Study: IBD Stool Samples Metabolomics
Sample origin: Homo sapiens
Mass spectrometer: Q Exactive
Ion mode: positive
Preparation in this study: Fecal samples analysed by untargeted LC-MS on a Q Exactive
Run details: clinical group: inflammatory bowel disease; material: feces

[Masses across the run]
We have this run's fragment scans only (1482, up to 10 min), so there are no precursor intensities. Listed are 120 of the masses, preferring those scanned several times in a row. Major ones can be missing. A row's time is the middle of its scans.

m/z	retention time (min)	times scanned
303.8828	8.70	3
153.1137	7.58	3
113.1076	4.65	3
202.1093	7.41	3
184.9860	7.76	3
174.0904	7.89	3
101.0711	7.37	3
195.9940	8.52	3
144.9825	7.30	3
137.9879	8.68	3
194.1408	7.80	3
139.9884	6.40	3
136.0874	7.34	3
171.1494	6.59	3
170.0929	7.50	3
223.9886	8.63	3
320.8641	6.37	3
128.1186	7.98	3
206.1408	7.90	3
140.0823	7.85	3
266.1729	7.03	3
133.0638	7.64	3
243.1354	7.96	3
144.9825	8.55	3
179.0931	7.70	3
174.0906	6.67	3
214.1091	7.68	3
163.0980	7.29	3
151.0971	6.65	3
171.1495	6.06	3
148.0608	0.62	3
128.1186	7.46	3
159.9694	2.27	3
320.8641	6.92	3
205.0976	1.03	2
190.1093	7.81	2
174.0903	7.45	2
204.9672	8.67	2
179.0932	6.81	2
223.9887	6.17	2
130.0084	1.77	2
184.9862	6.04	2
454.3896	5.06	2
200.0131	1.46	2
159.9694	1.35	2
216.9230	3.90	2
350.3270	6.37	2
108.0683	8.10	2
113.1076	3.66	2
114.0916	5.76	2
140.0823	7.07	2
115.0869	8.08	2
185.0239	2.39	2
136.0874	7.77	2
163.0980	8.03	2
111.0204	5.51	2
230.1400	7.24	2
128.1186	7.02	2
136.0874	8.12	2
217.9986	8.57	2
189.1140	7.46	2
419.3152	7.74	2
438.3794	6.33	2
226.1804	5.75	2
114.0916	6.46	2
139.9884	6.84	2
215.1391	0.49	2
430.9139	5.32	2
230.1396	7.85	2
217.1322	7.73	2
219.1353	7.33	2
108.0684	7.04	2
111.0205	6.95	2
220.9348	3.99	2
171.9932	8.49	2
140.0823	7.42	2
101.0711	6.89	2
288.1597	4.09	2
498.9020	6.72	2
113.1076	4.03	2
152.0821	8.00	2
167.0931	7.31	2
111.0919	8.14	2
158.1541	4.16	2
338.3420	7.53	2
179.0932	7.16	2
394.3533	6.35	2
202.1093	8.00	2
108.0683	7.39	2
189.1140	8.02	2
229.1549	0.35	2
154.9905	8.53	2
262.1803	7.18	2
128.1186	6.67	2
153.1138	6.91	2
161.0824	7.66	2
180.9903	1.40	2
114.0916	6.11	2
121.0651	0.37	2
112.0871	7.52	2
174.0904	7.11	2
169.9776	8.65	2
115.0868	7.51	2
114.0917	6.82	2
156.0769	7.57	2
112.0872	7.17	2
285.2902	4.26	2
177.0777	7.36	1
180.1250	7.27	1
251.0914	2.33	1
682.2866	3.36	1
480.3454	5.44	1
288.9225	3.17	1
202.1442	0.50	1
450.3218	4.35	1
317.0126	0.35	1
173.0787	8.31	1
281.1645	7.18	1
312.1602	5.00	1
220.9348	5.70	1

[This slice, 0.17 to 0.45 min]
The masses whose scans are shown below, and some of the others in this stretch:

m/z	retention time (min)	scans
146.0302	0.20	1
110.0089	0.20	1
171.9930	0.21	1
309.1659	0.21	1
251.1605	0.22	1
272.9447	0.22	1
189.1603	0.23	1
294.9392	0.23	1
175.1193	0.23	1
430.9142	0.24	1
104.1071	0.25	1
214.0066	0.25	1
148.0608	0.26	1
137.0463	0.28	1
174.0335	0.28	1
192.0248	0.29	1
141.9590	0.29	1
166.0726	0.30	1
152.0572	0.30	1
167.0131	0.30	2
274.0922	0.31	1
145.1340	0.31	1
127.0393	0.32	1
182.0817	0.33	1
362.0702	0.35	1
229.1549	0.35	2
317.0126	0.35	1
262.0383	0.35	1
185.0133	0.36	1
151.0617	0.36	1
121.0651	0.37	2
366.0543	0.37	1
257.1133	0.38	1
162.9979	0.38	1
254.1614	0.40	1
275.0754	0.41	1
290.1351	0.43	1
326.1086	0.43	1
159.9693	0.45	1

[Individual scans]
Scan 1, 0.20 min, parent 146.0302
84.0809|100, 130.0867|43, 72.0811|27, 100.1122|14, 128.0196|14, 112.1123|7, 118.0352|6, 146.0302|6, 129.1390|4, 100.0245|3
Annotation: Reads as magnesium adduct ion (MgC3H8NO4+). Confidence 0.67.

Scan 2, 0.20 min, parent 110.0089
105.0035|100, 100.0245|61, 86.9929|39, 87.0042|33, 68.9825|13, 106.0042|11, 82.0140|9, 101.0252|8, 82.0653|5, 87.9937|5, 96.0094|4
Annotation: Reads as magnesium adduct ion (MgC3H4NO2+). Confidence 0.88.

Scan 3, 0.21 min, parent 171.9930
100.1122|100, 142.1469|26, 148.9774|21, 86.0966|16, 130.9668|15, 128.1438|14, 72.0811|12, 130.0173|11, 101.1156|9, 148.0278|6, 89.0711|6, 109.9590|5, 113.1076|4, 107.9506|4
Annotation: Reads as inorganic or metal-containing ion. A better scan would help confirm this. Confidence 0.78.

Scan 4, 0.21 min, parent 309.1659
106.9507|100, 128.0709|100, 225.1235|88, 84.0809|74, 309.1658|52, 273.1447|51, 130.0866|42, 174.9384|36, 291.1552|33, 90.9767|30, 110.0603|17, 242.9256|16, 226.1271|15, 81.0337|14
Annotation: [M+H]+ of C12H24N2O7, probably fructosyl-lysine, NC(CCCCNCC(=O)C(O)C(O)C(O)CO)C(=O)O. Confidence 0.78. Class: Carboxylic acids and derivatives.
Ranked candidates for C12H24N2O7 [M+H]+: fructosyl-lysine, NC(CCCCNCC(=O)C(O)C(O)C(O)CO)C(=O)O, p=78%; something else, p=22%
Fragment ions: 81.0337 = C5H5O+; 84.0809 = C5H10N+; 110.0603 = C6H8NO+; 128.0709 = C6H10NO2+; 130.0866 = C6H12NO2+ (*CCCCC(N)C(=O)O); 225.1235 = C11H17N2O3+; 273.1447 = C12H21N2O5+; 291.1552 = C12H23N2O6+; 309.1658 = C12H25N2O7+ precursor

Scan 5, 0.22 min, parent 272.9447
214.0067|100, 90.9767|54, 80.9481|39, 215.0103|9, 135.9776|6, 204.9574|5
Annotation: Reads as inorganic or metal-containing ion. A better scan would help confirm this. Confidence 0.78.

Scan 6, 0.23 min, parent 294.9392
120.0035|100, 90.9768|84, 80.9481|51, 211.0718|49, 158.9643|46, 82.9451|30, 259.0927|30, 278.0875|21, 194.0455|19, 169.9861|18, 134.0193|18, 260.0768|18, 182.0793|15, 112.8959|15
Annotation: Reads as salt cluster ion. A better scan would help confirm this. Confidence 0.78.

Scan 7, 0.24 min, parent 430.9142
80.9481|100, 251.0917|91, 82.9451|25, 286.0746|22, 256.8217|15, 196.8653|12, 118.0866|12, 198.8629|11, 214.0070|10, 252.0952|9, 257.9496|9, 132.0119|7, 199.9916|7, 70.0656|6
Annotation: Reads as salt cluster ion. A better scan would help confirm this. Confidence 0.83.

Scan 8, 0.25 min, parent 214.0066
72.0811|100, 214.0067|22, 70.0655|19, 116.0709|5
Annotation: No confident formula. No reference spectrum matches.

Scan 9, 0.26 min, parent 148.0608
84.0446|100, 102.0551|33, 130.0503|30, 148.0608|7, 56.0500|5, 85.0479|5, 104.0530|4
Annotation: Level 2: glutamic acid | C5H9NO4 | [M+H]+ | NC(CCC(=O)O)C(=O)O Isomers are not excluded.
Fragment ions: 56.0500 = C3H6N+; 84.0446 = C4H6NO+; 102.0551 = C4H8NO2+; 130.0503 = C5H8NO3+; 148.0608 = C5H10NO4+ precursor

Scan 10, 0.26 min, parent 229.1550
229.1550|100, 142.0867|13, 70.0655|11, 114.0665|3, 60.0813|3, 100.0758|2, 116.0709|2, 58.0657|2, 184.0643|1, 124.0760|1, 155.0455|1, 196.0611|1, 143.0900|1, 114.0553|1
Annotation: Tentatively Tmap, CC(C(=O)N1CCCC1C(=O)[O-])[N+](C)(C)C (C11H21N2O3, [M]+). Confidence 0.69. Class: Carboxylic acids and derivatives.
Ranked candidates for C11H20N2O3 [M]+: Tmap, CC(C(=O)N1CCCC1C(=O)[O-])[N+](C)(C)C, p=69%; something else, p=31%
Fragment ions: 58.0657 = C3H8N+; 60.0813 = C3H10N+; 70.0655 = C4H8N+; 100.0758 = C5H10NO+; 114.0553 = C5H8NO2+; 116.0709 = C5H10NO2+; 124.0760 = C7H10NO+; 142.0867 = C7H12NO2+; 229.1550 = C11H21N2O3+ precursor

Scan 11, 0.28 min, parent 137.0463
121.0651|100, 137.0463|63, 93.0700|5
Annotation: Best ion formula, uncertain: C5H5N4O+. Much of the strong signal is not assigned to this ion.

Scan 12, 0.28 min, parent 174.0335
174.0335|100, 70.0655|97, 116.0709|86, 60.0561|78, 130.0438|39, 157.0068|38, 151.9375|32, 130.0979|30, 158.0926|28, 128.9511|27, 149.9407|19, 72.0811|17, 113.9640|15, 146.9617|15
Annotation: Best ion formula, uncertain: C5H8N3O2S+. Confidence 0.54.
Fragment ions: 70.0655 = C4H8N+; 113.9640 = C3NO2S+; 130.0438 = C4H8N3S+; 157.0068 = C5H5N2O2S+; 174.0335 = C5H8N3O2S+ precursor

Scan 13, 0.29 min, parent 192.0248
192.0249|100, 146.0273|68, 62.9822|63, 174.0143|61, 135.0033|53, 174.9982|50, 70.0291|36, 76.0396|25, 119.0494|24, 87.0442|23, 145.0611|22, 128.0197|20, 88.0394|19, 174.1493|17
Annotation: Elutes with scan 9, and together they fit one molecule, C5H9NO4, as [M+H]+ there and [M+2Na-H]+ here. From this scan alone: Neutral losses: NH3 to 174.9982, H2O to 174.0143, C5H7NO3 to 62.9822. No confident formula. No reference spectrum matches.

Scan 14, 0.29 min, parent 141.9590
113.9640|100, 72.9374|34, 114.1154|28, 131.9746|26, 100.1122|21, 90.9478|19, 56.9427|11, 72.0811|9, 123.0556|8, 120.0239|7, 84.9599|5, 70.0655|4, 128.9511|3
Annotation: Reads as inorganic or metal-containing ion. Confidence 0.80.

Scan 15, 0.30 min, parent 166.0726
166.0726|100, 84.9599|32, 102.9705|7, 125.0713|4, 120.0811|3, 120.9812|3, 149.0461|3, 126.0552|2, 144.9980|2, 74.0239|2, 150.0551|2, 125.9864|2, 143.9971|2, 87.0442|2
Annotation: Best ion formula, uncertain: C6H8N5O+. A better scan would help confirm this.

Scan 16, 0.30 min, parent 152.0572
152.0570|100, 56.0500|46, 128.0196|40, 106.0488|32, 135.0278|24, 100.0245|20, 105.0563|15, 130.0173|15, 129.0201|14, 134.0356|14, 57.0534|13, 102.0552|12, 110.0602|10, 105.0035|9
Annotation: The ion is C5H6N5O+.

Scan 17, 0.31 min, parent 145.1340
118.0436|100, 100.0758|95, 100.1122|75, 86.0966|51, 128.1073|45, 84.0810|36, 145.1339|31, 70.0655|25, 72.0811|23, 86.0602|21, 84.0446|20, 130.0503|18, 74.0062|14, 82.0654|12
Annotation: Ion C7H17N2O+, likely [M+H]+ of C7H16N2O; structure open. Confidence 0.76.
Fragment ions: 70.0655 = C4H8N+; 72.0811 = C4H10N+; 82.0654 = C5H8N+; 84.0810 = C5H10N+; 86.0602 = C4H8NO+; 86.0966 = C5H12N+; 100.0758 = C5H10NO+; 100.1122 = C6H14N+; 128.1073 = C7H14NO+; 145.1339 = C7H17N2O+ precursor

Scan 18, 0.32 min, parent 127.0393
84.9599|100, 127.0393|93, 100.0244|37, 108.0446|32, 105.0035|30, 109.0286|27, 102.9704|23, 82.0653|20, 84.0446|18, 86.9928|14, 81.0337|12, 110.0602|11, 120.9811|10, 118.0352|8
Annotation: The ion is C6H7O3+. A better scan would help confirm this. Much of the strong signal is not assigned to this ion.

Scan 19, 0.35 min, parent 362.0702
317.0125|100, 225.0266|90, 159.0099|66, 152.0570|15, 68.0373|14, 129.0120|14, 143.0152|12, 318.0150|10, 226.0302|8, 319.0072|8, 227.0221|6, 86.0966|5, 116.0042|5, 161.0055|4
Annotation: Neutral losses: C2H7N to 317.0125. Small ions: 86.0966 C5H12N+. No confident formula. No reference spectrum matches.

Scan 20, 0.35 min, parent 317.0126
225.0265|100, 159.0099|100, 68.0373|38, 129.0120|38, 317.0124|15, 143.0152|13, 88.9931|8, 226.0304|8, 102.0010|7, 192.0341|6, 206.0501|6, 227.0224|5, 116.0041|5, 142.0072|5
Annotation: Best ion formula, uncertain: C8H9N6O4S2+. Confidence 0.76.
Fragment ions: 102.0010 = C3H4NOS+; 129.0120 = C4H5N2OS+; 142.0072 = C4H4N3OS+; 143.0152 = C4H5N3OS+•; 159.0099 = C4H5N3O2S+•; 192.0341 = C7H6N5S+; 317.0124 = C8H9N6O4S2+ precursor

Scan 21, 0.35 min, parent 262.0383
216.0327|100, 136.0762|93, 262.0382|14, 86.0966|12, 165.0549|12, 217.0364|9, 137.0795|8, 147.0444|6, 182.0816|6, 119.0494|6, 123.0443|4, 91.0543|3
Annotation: [M+H]+ of C9H11NO6S, probably tyrosine O-sulfate, NC(Cc1ccc(OS(=O)(=O)O)cc1)C(=O)O. Confidence 0.76. Class: Carboxylic acids and derivatives.
Ranked candidates for C9H11NO6S [M+H]+: tyrosine O-sulfate, NC(Cc1ccc(OS(=O)(=O)O)cc1)C(=O)O, p=76%; something else, p=24%
Fragment ions: 119.0494 = C8H7O+; 123.0443 = C7H7O2+; 136.0762 = C8H10NO+ tyrosine immonium; 165.0549 = C9H9O3+; 182.0816 = C9H12NO3+ (*Oc1ccc(CC(N)C(=O)O)cc1); 216.0327 = C8H10NO4S+; 262.0382 = C9H12NO6S+ precursor

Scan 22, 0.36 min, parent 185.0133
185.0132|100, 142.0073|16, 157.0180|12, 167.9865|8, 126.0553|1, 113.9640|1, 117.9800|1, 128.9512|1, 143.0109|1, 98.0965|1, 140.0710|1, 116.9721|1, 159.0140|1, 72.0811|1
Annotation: Ion C5H5N4O2S+, likely [M+H]+ of C5H4N4O2S; structure open. Confidence 0.91.
Ranked candidates for C5H4N4O2S [M+H]+: Thiouric acid, O=c1[nH]c(=S)c2[nH]c(=O)[nH]c2[nH]1, p=47%; 2-amino-4H-[1,3]thiazolo[4,5-d]pyrimidine-5,7-dione, Nc1nc2[nH]c(=O)[nH]c(=O)c2s1, p=11%; 2-sulfanylidene-7,9-dihydro-3H-purine-6,8-dione, O=c1[nH]c2[nH]c(=S)[nH]c(=O)c2[nH]1, p=7%; 8-sulfanylidene-7,9-dihydro-3H-purine-2,6-dione, O=c1[nH]c(=O)c2[nH]c(=S)[nH]c2[nH]1, p=5%; NC1=NC(=O)C2SC(=O)NC2=N1, p=4%; something else, p=26%
Fragment ions: 113.9640 = C3NO2S+; 142.0073 = C4H4N3OS+; 157.0180 = C4H5N4OS+; 185.0132 = C5H5N4O2S+ precursor

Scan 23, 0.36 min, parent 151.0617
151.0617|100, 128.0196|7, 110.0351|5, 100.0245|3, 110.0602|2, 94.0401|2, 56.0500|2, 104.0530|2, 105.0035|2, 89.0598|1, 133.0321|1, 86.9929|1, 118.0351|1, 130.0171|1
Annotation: Best ion formula, uncertain: C5H12NO2S+. The selected precursor is its M+1 isotope peak.

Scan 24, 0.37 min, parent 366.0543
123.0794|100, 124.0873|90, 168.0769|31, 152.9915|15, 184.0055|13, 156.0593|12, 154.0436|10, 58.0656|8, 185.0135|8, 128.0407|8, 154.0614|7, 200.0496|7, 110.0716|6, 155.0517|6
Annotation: Small ions: 168.0769 C7H10N3O2+, 154.0614 C6H8N3O2+, 124.0873 C6H10N3+, 110.0716 C5H8N3+, 58.0656 C3H8N+. Formula candidates: C10H16N5O6S2+, score 0.11. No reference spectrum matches.

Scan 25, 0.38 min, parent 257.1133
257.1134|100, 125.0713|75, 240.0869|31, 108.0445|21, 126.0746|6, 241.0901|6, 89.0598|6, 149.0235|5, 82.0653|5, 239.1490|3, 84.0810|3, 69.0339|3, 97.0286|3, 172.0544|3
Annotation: Tentatively 1-(beta-Ribofuranosyl)-1,4-dihydronicotinamide, NC(=O)C1=CN(C2OC(CO)C(O)C2O)C=CC1 (C11H16N2O5, [M+H]+). Confidence 0.51.
Ranked candidates for C11H16N2O5 [M+H]+: 1-(beta-Ribofuranosyl)-1,4-dihydronicotinamide, NC(=O)C1=CN(C2OC(CO)C(O)C2O)C=CC1, p=51%; O=C(NC1OC(CO)C(O)C1O)C1=CN=CCC1, p=4%; something else, p=45%
Fragment ions: 82.0653 = C5H8N+; 89.0598 = C4H9O2+; 108.0445 = C6H6NO+; 125.0713 = C6H9N2O+; 149.0235 = C8H5O3+; 240.0869 = C11H14NO5+; 257.1134 = C11H17N2O5+ precursor

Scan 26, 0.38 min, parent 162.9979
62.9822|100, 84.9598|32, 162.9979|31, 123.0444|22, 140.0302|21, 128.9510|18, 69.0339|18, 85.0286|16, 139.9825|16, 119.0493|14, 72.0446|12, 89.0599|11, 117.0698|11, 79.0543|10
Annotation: No confident formula. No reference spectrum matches.

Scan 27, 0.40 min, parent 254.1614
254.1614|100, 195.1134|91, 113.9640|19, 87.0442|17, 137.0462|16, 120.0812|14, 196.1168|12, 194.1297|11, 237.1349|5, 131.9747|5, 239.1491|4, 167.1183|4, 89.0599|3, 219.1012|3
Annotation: Best ion formula, uncertain: C11H20N5O2+. Confidence 0.53.
Ranked candidates for C11H19N5O2 [M+H]+: Verpacamide A, NC(N)=NCCCC1NC(=O)C2CCCN2C1=O, p=40%; something else, p=60%
Fragment ions: 87.0442 = C4H7O2+; 120.0812 = C8H10N+; 137.0462 = C5H5N4O+; 167.1183 = C9H15N2O+; 194.1297 = C10H16N3O+; 195.1134 = C10H15N2O2+; 237.1349 = C11H17N4O2+; 254.1614 = C11H20N5O2+ precursor

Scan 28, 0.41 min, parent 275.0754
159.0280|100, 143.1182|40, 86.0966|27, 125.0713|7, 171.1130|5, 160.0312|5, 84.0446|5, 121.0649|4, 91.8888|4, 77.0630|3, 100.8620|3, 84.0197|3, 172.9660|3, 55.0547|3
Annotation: [M+Na]+ of C10H12N4O4, probably Deoxyinosine, O=c1[nH]cnc2c1ncn2C1CC(O)C(CO)O1. Confidence 0.72. Class: Purine nucleosides.
Ranked candidates for C10H12N4O4 [M+Na]+: Deoxyinosine, O=c1[nH]cnc2c1ncn2C1CC(O)C(CO)O1, p=72%; something else, p=28%
Fragment ions: 84.0446 = C4H6NO+; 121.0649 = C8H9O+; 125.0713 = C6H9N2O+; 159.0280 = C5H4N4NaO+

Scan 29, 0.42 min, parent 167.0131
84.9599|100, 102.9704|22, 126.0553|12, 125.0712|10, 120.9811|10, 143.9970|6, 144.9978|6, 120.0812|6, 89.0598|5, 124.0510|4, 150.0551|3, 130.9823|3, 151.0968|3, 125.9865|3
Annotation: Reads as calcium adduct ion (CaC5H7N2O2+). Confidence 0.65.

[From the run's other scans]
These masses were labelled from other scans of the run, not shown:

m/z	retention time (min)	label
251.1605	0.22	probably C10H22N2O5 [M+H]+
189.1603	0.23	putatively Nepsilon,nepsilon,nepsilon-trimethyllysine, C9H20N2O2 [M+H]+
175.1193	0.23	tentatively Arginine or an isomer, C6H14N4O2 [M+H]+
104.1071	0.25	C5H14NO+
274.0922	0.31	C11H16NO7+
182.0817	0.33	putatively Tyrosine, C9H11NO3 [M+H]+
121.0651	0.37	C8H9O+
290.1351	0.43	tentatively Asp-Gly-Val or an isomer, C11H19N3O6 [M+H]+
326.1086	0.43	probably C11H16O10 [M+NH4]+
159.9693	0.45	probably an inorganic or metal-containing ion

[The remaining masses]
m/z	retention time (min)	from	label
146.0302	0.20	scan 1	probably a magnesium adduct ion
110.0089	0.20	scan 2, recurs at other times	probably a magnesium adduct ion (perhaps background, or a peak's tail)
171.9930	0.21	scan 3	probably an inorganic or metal-containing ion
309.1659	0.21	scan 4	likely fructosyl-lysine, C12H24N2O7 [M+H]+
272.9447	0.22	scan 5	probably an inorganic or metal-containing ion
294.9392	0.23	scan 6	probably a salt cluster ion
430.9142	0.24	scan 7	probably a salt cluster ion
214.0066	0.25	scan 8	unassigned
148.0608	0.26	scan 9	putatively glutamic acid, C5H9NO4 [M+H]+
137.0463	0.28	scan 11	tentatively C5H5N4O+ (the spectrum may be mixed)
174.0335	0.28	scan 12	tentatively C5H8N3O2S+
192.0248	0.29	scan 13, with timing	probably [M+2Na-H]+ of the molecule that gives 148.0608 (putatively glutamic acid)
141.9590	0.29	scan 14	probably an inorganic or metal-containing ion
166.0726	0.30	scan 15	tentatively C6H8N5O+
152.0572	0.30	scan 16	probably C5H6N5O+
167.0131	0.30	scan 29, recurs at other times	probably a calcium adduct ion (perhaps background, or a peak's tail)
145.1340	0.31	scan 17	probably C7H16N2O [M+H]+
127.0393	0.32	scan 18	probably C6H7O3+ (the spectrum may be mixed)
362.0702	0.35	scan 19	unassigned
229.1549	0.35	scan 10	tentatively Tmap, C11H21N2O3 [M]+
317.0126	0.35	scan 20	tentatively C8H9N6O4S2+
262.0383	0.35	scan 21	likely tyrosine O-sulfate, C9H11NO6S [M+H]+
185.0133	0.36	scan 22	probably C5H4N4O2S [M+H]+
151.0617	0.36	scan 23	perhaps an isotope peak of C5H12NO2S+
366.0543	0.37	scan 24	unassigned
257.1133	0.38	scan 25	tentatively 1-(beta-Ribofuranosyl)-1,4-dihydronicotinamide, C11H16N2O5 [M+H]+
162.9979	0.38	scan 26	unassigned
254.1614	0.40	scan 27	tentatively C11H20N5O2+
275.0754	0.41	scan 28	likely Deoxyinosine, C10H12N4O4 [M+Na]+

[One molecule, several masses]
- At 0.26 min, 2 masses probably come from one molecule, putatively glutamic acid (C5H9NO4): 148.0608 [M+H]+ and 192.0248 [M+2Na-H]+.